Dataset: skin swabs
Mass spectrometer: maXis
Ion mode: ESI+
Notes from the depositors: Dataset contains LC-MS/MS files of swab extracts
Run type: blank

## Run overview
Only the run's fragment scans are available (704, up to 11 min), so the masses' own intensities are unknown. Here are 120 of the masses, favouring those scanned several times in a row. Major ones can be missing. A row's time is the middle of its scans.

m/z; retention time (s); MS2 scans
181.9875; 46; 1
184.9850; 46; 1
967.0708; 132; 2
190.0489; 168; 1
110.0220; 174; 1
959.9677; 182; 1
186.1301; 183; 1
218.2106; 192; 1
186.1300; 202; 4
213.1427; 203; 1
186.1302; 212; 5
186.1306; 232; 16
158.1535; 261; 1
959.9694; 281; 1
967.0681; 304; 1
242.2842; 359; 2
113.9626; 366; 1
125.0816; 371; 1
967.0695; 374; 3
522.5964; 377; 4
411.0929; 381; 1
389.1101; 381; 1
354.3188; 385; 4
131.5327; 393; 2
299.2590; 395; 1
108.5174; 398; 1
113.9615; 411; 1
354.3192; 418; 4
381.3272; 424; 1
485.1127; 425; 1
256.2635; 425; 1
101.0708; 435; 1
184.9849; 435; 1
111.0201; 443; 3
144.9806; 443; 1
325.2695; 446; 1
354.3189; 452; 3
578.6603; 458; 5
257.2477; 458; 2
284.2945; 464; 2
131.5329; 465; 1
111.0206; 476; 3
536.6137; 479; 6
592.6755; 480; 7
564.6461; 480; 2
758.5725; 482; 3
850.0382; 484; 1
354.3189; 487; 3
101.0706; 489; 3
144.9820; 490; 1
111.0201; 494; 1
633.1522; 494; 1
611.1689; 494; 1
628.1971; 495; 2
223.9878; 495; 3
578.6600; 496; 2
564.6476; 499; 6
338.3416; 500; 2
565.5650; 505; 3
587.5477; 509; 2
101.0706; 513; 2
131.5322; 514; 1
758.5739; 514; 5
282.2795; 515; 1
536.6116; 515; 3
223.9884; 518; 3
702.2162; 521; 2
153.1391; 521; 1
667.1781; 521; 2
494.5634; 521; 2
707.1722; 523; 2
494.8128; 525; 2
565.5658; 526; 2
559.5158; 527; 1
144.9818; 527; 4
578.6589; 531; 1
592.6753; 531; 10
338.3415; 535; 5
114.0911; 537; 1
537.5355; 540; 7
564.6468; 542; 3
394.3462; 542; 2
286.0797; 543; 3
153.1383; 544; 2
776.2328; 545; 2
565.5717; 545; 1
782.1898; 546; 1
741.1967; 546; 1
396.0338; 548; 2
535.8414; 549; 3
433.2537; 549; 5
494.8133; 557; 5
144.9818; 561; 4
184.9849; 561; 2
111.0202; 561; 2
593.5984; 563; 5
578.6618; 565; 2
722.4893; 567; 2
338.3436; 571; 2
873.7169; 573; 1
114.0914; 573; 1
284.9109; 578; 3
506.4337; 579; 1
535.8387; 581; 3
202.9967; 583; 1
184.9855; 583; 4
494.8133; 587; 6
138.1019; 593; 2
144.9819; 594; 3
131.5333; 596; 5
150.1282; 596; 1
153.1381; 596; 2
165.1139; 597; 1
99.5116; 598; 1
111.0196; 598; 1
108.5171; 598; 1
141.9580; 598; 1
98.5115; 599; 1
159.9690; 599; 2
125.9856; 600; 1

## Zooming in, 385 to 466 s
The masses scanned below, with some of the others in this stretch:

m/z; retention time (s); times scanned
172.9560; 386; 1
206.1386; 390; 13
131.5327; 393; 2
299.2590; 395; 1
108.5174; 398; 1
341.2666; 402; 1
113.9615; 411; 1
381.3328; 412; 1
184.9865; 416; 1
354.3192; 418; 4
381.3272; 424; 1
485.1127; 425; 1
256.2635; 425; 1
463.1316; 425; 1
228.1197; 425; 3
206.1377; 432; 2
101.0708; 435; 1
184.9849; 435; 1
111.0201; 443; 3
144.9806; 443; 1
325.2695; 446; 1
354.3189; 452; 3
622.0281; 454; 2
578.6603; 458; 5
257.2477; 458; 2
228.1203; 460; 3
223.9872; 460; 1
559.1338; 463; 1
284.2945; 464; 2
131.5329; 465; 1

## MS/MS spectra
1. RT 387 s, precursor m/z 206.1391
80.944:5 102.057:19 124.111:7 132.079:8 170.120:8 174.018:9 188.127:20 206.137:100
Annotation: Ion C9H20NO4+, likely [M+H]+ of C9H19NO4; structure open.

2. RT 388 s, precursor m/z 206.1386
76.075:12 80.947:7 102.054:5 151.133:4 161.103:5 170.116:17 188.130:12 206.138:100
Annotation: Likely Dexpanthenol, CC(C)(CO)C(O)C(=O)NCCCO (C9H19NO4, [M+H]+). Estimated probability 0.80. Likely class: Fatty Acyls.
Peaks:
- 206.138 = precursor
- 188.130 = C9H18NO3+ (H2O lost)
- 170.116 = C9H16NO2+ (2 H2O lost)
- 102.054 = C4H8NO2+ (*C(=O)NCCCO)
- 76.075 = C3H10NO+
Ranked candidates for C9H19NO4 [M+H]+:
- Dexpanthenol, CC(C)(CO)C(O)C(=O)NCCCO 0.80
- none of these 0.20

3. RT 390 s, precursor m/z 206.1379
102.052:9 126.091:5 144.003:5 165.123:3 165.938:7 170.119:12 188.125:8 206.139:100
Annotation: Ion C9H20NO4+, likely [M+H]+ of C9H19NO4; structure open.

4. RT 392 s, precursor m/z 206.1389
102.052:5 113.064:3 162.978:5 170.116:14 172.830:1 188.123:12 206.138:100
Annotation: Composition C9H20NO4+; not identified further. A better scan would help confirm this.

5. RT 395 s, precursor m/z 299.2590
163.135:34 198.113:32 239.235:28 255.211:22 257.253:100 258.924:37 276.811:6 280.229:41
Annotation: Ion formula probably C18H35O3+. A better scan would help confirm this. Much of the strong signal is not assigned to this ion.

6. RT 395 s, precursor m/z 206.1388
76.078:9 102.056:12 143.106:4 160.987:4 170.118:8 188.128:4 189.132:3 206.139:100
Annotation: Likely Dexpanthenol, CC(C)(CO)C(O)C(=O)NCCCO (C9H19NO4, [M+H]+). Estimated probability 0.80. Likely class: Fatty Acyls.
Peaks:
- 206.139 = precursor
- 188.128 = C9H18NO3+ (H2O lost)
- 170.118 = C9H16NO2+ (2 H2O lost)
- 143.106 = C8H15O2+ (CH5NO2 lost)
- 102.056 = C4H8NO2+ (*C(=O)NCCCO)
Ranked candidates for C9H19NO4 [M+H]+:
- Dexpanthenol, CC(C)(CO)C(O)C(=O)NCCCO 0.80
- none of these 0.20

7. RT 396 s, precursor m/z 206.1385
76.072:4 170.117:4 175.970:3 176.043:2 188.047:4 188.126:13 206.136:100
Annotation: [M+H]+ of C9H19NO4; best candidate, uncertain: Dexpanthenol, CC(C)(CO)C(O)C(=O)NCCCO. A better scan would help confirm this. Estimated probability 0.68.
Peaks:
- 206.136 = precursor
- 188.126 = C9H18NO3+ (H2O lost)
- 170.117 = C9H16NO2+ (2 H2O lost)
Ranked candidates for C9H19NO4 [M+H]+:
- Dexpanthenol, CC(C)(CO)C(O)C(=O)NCCCO 0.68
- CC(O)CNC(=O)C(O)C(C)(C)CO (in silico) 0.04
- none of these 0.28

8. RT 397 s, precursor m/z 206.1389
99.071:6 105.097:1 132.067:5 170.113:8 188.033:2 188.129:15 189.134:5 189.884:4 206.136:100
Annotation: Ion formula probably C9H20NO4+. Estimated probability 0.80.
Peaks:
- 206.136 = precursor
- 188.129 = C9H18NO3+ (H2O lost)
- 132.067 = C5H10NO3+ (C4H10O lost)
Ranked candidates for C9H19NO4 [M+H]+:
- Dexpanthenol, CC(C)(CO)C(O)C(=O)NCCCO 0.45
- none of these 0.55

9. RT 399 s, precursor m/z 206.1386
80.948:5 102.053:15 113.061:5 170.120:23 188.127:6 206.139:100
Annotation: Composition C9H20NO4+; not identified further.

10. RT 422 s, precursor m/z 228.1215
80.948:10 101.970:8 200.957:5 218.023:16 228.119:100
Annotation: Composition C9H19NNaO4+; not identified further. Another ion of the same compound would help confirm this.

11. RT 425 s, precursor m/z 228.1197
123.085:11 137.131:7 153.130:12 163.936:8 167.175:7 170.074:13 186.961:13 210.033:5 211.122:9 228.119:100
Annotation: Composition C9H19NNaO4+; not identified further. Another ion of the same compound would help confirm this.

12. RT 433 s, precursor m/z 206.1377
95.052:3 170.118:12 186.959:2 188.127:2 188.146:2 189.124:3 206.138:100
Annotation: Ion C9H20NO4+, likely [M+H]+ of C9H19NO4; structure open. A better scan would help confirm this. Estimated probability 0.90.
Peaks:
- 206.138 = precursor
- 188.127 = C9H18NO3+ (H2O lost)
- 170.118 = C9H16NO2+ (2 H2O lost)
Ranked candidates for C9H19NO4 [M+H]+:
- Dexpanthenol, CC(C)(CO)C(O)C(=O)NCCCO 0.27
- none of these 0.73

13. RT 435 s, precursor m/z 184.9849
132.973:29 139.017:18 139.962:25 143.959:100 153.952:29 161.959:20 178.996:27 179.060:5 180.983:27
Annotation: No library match. Candidate ion formulas, none certain: C6H5N2OS2+, score 0.55.

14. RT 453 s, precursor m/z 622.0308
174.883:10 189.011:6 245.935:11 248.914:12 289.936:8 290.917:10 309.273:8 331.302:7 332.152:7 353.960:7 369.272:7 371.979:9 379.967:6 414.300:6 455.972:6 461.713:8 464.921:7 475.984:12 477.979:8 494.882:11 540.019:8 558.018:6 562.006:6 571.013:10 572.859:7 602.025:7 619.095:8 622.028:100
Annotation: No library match. Formula: undetermined. Neutral losses: HF to 602.025, C2H4O2 to 562.006, CH2O2 + H2O to 558.018.

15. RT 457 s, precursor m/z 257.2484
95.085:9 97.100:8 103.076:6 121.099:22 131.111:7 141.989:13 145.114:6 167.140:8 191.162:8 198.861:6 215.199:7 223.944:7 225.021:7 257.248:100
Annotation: Composition C16H33O2+; not identified further. A better scan would help confirm this.

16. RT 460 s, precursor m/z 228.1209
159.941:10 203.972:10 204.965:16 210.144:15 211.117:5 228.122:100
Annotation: Ion formula probably C9H19NNaO4+. Another ion of the same compound would help confirm this.

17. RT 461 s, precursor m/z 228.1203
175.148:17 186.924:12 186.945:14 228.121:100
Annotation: Composition C9H19NNaO4+; not identified further. Another ion of the same compound would help confirm this.

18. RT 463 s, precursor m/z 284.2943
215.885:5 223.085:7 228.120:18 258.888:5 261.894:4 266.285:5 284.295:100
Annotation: Ion formula probably C18H38NO+.

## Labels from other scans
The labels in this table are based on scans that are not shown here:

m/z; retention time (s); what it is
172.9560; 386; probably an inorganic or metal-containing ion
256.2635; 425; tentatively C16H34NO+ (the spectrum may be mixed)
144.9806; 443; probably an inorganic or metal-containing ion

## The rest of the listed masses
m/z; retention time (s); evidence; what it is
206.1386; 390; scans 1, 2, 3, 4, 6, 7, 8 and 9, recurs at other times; likely Dexpanthenol, C9H19NO4 [M+H]+ (perhaps background, or a peak's tail)
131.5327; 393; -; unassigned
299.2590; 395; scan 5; tentatively C18H35O3+ (the spectrum may be mixed)
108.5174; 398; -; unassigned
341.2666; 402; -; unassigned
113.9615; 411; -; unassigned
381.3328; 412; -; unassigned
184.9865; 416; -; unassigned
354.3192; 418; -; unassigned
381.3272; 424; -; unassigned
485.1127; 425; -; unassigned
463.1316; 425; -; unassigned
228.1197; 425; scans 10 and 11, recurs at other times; probably C9H19NNaO4+ (perhaps background, or a peak's tail)
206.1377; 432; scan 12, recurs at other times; probably C9H19NO4 [M+H]+ (perhaps background, or a peak's tail)
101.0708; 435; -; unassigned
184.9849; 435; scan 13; unassigned
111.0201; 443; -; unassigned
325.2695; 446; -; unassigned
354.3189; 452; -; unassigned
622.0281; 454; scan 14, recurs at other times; unassigned (perhaps background, or a peak's tail)
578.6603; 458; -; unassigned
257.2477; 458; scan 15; probably C16H33O2+
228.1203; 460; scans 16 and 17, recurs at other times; tentatively C9H19NNaO4+ (perhaps background, or a peak's tail)
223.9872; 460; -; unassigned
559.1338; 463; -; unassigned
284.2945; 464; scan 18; tentatively C18H38NO+
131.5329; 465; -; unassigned